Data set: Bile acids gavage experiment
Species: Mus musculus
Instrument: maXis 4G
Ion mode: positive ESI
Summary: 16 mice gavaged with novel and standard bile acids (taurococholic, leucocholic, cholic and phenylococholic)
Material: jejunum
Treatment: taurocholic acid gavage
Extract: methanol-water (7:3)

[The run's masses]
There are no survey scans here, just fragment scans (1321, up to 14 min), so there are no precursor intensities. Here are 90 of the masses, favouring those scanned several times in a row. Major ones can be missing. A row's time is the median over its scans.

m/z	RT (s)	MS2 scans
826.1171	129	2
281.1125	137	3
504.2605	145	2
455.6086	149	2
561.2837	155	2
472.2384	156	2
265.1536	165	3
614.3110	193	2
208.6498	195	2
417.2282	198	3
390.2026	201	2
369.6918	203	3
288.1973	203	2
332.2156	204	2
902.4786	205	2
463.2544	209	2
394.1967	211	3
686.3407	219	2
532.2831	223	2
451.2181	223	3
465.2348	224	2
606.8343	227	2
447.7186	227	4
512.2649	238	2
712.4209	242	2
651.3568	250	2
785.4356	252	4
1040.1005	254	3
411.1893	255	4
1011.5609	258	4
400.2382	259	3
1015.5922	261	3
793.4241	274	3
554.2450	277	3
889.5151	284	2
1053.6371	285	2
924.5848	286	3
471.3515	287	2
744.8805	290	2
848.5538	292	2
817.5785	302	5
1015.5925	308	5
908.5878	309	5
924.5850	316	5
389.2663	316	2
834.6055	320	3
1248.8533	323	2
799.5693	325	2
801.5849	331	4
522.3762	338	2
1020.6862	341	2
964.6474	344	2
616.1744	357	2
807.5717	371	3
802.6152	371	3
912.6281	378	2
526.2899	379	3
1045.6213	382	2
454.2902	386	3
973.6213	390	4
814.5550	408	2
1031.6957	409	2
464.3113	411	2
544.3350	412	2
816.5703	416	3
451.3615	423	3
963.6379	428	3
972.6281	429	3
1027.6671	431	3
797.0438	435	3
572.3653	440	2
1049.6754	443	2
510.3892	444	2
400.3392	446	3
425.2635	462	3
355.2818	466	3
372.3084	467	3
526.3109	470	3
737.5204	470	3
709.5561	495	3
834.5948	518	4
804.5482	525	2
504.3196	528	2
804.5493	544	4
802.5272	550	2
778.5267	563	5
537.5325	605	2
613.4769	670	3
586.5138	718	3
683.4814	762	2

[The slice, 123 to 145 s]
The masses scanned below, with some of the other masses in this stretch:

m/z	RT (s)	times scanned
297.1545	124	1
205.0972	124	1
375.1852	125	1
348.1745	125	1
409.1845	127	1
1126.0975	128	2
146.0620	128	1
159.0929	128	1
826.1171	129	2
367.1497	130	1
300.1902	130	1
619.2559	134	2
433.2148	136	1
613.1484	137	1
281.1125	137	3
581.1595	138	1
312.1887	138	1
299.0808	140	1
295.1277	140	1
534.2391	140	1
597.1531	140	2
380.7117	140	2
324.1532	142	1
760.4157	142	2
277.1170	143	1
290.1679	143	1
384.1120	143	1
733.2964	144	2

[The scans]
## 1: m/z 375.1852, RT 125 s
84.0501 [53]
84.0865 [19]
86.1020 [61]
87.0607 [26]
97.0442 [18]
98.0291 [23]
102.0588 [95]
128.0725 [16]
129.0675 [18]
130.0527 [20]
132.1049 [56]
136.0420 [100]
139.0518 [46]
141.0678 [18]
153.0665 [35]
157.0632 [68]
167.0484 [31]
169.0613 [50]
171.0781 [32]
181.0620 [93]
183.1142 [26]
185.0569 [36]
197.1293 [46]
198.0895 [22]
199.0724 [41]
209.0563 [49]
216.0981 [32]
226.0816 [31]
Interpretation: Ion C15H27N4O7+, likely [M+H]+ of C15H26N4O7; structure open.

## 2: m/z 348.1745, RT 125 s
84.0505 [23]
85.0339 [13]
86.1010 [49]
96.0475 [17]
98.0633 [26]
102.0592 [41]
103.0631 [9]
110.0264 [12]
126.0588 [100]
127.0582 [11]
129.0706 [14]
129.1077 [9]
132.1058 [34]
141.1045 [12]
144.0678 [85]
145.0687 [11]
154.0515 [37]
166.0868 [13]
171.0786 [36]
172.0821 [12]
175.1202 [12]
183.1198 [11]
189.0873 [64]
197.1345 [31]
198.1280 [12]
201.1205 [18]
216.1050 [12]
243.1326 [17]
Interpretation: Ion formula probably C14H26N3O7+.

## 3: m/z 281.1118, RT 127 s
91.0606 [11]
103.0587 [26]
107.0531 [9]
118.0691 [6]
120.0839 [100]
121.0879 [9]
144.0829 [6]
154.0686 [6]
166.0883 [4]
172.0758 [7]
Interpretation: Ion formula C13H17N2O5+; adduct and structure open. A better scan would help confirm this. Much of the strong signal is not assigned to this ion.

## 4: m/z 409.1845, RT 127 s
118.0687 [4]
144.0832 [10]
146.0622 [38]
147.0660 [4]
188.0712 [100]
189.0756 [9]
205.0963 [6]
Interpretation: Ion formula C22H25N4O4+; adduct and structure open. A better scan would help confirm this.
Peak assignments: 188.0712: C11H10NO2+

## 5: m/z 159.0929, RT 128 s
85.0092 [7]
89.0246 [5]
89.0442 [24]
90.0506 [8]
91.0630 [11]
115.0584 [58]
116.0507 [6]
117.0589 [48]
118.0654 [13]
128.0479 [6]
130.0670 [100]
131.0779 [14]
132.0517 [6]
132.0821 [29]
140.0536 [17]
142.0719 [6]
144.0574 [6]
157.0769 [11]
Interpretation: Ion C10H11N2+, likely [M+H]+ of C10H10N2; structure open. Much of the strong signal is not assigned to this ion.

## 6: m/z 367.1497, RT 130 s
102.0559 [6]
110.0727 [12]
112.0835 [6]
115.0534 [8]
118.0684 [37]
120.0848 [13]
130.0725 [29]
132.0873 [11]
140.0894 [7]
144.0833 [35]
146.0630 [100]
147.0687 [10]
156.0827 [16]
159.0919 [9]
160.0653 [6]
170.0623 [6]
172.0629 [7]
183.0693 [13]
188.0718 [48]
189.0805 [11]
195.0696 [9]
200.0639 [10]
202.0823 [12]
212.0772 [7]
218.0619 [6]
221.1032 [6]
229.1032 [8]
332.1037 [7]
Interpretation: Ion formula probably C17H23N2O7+. A better scan would help confirm this. Much of the strong signal is not assigned to this ion.

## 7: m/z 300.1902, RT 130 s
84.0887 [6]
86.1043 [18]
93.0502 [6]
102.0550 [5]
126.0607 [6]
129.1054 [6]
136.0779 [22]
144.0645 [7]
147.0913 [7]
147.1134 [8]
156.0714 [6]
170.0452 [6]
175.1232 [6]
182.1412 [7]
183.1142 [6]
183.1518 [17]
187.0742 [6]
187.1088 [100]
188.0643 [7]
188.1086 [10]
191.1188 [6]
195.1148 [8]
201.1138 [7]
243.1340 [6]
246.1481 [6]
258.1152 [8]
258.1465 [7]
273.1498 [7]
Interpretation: Ion C14H26N3O4+, likely [M+H]+ of C14H25N3O4; structure open. A better scan would help confirm this.
Peak assignments: 102.0550: C4H8NO2+; 147.0913: C9H11N2+; 147.1134: C6H15N2O2+; 170.0452: C7H8NO4+; 175.1232: C11H15N2+; 187.1088: C8H15N2O3+; 191.1188: C11H15N2O+; 243.1340: C11H19N2O4+
Ranked candidates for C14H25N3O4 [M+H]+: 16% Leu-Pro-Ala, CC(C)CC(N)C(=O)N1CCCC1C(=O)NC(C)C(=O)O; 7% Ile-Ala-Pro, CCC(C)C(N)C(=O)NC(C)C(=O)N1CCCC1C(=O)O; 5% Ile-Pro-Ala, CCC(C)C(N)C(=O)N1CCCC1C(=O)NC(C)C(=O)O; 72% something else

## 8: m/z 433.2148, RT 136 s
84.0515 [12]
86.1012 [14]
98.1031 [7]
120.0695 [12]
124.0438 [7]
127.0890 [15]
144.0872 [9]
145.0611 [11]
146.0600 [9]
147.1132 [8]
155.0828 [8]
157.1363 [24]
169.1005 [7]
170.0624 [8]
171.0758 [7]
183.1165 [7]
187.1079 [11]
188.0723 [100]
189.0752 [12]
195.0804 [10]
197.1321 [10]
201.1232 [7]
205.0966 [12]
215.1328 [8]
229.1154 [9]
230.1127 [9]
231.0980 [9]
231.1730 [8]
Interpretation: Fragments with one fitting formula: 147.1132 C6H15N2O2+, 145.0611 C5H9N2O3+.

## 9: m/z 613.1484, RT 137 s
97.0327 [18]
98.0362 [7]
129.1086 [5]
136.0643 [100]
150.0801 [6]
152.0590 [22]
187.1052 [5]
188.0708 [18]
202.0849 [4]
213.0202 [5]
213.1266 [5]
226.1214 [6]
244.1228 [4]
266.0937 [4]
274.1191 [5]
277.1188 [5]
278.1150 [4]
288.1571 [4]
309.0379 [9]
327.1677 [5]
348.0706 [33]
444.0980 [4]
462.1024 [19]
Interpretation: Ion C20H26N10O11P+, likely [M+H]+ of C20H25N10O11P; structure open. Likely class: Purine nucleotides.
Peak assignments: 444.0980: C9H19N9O10P+
Ranked candidates for C20H25N10O11P [M+H]+: 20% Nc1nc2c(ncn2C2OC(COP(=O)(O)OC3C(CO)OC(n4cnc5c(N)ncnc54)C3O)C(O)C2O)c(=O)[nH]1; 17% Nc1nc2c(ncn2C2OC(CO)C(OP(=O)(O)OCC3OC(n4cnc5c(N)ncnc54)C(O)C3O)C2O)c(=O)[nH]1; 16% Nc1nc2c(ncn2C2OC(CO)C(O)C2OP(=O)(O)OCC2OC(n3cnc4c(N)ncnc43)C(O)C2O)c(=O)[nH]1; 4% COC1OC(n2cnc3c(=O)[nH]c(N)nc32)C(O)C1OP(=O)(O)OCC1OC(n2cnc3c(N)ncnc32)C(O)C1O; 3% COC1OC(n2cnc3c(N)ncnc32)C(O)C1OP(=O)(O)OCC1OC(n2cnc3c(=O)[nH]c(N)nc32)C(O)C1O; 40% something else

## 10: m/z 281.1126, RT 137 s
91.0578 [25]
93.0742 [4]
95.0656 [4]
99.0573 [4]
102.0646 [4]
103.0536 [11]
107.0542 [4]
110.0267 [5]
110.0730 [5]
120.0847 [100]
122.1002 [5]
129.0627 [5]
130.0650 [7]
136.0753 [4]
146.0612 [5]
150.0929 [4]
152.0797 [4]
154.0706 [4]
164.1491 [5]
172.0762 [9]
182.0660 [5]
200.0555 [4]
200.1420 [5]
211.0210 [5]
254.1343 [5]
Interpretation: Ion formula C13H17N2O5+; adduct and structure open. A better scan would help confirm this. Much of the strong signal is not assigned to this ion.

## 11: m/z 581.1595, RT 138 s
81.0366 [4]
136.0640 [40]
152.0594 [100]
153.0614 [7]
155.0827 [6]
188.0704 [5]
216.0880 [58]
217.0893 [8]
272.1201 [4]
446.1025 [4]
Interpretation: Ion C20H26N10O9P+, likely [M+H]+ of C20H25N10O9P; structure open. Likely class: Purine nucleotides.
Ranked candidates for C20H25N10O9P [M+H]+: 25% Nc1nc2c(ncn2C2CC(O)C(COP(=O)(O)OC3CC(n4cnc5c(N)ncnc54)OC3CO)O2)c(=O)[nH]1; 20% Nc1nc2c(ncn2C2CC(O)C(COP(=O)(O)OCC3OC(n4cnc5c(N)ncnc54)CC3O)O2)c(=O)[nH]1; 6% Nc1nc2c(ncn2C2CC(OP(=O)(O)OCC3OC(n4cnc5c(N)ncnc54)CC3O)C(CO)O2)c(=O)[nH]1; 4% Nc1nc2c(ncn2C2OC(CO)CC2OP(=O)(O)OCC2OC(n3cnc4c(N)ncnc43)CC2O)c(=O)[nH]1; 45% something else

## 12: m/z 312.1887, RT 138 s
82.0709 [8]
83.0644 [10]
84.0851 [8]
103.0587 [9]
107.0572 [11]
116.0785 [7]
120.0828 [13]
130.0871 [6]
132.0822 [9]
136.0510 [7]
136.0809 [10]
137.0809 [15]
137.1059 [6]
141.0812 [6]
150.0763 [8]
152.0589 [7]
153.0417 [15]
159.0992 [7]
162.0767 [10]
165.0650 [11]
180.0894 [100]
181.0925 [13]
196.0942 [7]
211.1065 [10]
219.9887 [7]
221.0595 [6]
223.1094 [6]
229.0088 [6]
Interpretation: Fragments with one fitting formula: 130.0871 C6H12NO2+.

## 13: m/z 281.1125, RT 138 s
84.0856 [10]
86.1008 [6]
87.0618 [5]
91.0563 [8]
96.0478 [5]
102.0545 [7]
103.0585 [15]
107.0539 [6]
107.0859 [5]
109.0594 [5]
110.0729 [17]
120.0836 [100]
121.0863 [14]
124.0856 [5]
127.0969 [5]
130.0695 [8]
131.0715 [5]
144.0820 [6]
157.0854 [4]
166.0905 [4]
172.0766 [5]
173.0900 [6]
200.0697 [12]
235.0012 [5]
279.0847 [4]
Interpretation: Ion formula probably C13H17N2O5+. Much of the strong signal is not assigned to this ion.

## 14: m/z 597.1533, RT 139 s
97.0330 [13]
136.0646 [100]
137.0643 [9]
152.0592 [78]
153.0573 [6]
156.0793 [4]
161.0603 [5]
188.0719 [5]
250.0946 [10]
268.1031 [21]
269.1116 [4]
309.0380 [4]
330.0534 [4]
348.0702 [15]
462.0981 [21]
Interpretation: Tentatively Nc1ncnc2c1ncn2C1OC(COP(=O)(O)OC2C(CO)OC(n3cnc4c(N)ncnc43)C2O)C(O)C1O or a related isomer (C20H25N10O10P, [M+H]+). Likely class: Purine nucleotides.
Peak assignments: 156.0793: C4H15NO3P+; 161.0603: C10H9O2+; 188.0719: C11H10NO2+
Ranked candidates for C20H25N10O10P [M+H]+: 31% Nc1ncnc2c1ncn2C1OC(COP(=O)(O)OC2C(CO)OC(n3cnc4c(N)ncnc43)C2O)C(O)C1O; 10% Nc1ncnc2c1ncn2C1OC(COP(=O)(O)OC2C(O)C(CO)OC2n2cnc3c(N)ncnc32)C(O)C1O; 4% Nc1ncnc2c1ncn2C1OC(COP(=O)(O)OCC2OC(n3cnc4c(N)ncnc43)C(O)C2O)C(O)C1O; 4% COC1OC(n2cnc3c(N)ncnc32)C(O)C1OP(=O)(O)OCC1OC(n2cnc3c(N)ncnc32)C(O)C1O; 51% something else

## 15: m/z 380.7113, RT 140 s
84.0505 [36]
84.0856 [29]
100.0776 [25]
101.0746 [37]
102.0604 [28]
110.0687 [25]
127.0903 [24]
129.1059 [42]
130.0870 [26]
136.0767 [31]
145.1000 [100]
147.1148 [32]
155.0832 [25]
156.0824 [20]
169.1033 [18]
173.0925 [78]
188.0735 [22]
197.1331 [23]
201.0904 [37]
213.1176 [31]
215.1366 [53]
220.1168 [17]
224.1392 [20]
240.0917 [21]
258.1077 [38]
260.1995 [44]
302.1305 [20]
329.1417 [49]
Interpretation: Fragments with one fitting formula: 173.0925 C7H13N2O3+, 136.0767 C8H10NO+, 130.0870 C6H12NO2+. Often a marker: 136.0767 (tyrosine immonium); isomers are possible.

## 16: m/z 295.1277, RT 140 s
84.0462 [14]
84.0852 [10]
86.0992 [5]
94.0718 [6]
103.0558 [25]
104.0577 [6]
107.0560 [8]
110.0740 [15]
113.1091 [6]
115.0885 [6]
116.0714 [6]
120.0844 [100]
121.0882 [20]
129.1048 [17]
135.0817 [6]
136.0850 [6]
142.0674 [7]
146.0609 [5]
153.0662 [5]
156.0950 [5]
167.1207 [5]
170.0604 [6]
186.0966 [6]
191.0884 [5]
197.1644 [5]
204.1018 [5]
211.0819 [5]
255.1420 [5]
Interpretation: Ion C14H19N2O5+, likely [M+H]+ of C14H18N2O5; structure open. Much of the strong signal is not assigned to this ion.

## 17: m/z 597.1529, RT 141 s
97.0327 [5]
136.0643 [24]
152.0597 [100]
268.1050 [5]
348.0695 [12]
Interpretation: Ion C20H26N10O10P+, likely [M+H]+ of C20H25N10O10P; structure open. Likely class: Purine nucleotides. A better scan would help confirm this.
Ranked candidates for C20H25N10O10P [M+H]+: 8% Nc1ncc2ncn(C3OC(COP(=O)(O)C4C(O)C(CO)OC4n4cnc5c(=O)[nH]c(N)nc54)C(O)C3O)c2n1; 6% Nc1nc2c(ncn2C2OC(CO)C(O)C2P(=O)(O)OCC2OC(n3cnc4c(N)ncnc43)C(O)C2O)c(=O)[nH]1; 4% Nc1nc2c(ncn2C2CC(O)C(COP(=O)(O)OC3CC(n4cnc5c(=O)[nH]c(N)nc54)OC3CO)O2)c(=O)[nH]1; 4% CC1OC(n2cnc3c(N)ncnc32)C(O)C1OP(=O)(O)OCC1OC(n2cnc3c(=O)[nH]c(N)nc32)C(O)C1O; 78% something else

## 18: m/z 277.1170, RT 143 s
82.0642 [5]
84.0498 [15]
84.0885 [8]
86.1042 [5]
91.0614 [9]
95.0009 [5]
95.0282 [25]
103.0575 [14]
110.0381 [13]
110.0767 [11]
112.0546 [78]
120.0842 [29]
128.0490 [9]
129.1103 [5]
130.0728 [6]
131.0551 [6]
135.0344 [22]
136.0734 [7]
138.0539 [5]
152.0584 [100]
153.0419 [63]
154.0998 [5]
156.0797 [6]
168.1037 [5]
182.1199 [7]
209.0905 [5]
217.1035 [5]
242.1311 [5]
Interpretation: Ion formula probably C14H17N2O4+. Much of the strong signal is not assigned to this ion.

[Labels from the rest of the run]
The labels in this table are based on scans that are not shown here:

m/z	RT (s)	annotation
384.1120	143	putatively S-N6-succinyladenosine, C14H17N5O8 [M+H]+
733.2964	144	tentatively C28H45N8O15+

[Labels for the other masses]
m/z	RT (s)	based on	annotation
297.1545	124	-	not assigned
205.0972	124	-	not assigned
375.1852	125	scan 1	probably C15H26N4O7 [M+H]+
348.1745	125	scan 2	tentatively C14H26N3O7+
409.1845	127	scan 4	probably C22H25N4O4+
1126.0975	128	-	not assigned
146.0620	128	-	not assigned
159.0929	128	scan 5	probably C10H10N2 [M+H]+ (the spectrum may be mixed)
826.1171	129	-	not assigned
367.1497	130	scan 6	tentatively C17H23N2O7+ (the spectrum may be mixed)
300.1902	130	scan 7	probably C14H25N3O4 [M+H]+
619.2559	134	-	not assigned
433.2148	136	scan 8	not assigned
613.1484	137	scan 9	probably C20H25N10O11P [M+H]+
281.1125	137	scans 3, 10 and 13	probably C13H17N2O5+ (the spectrum may be mixed)
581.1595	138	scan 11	probably C20H25N10O9P [M+H]+
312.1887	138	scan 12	not assigned
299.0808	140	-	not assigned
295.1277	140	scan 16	probably C14H18N2O5 [M+H]+ (the spectrum may be mixed)
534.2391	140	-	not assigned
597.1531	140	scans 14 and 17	tentatively Nc1ncnc2c1ncn2C1OC(COP(=O)(O)OC2C(CO)OC(n3cnc4c(N)ncnc43)C2O)C(O)C1O or an isomer, C20H25N10O10P [M+H]+
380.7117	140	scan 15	not assigned
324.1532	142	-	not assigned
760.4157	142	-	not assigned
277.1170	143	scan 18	tentatively C14H17N2O4+ (the spectrum may be mixed)
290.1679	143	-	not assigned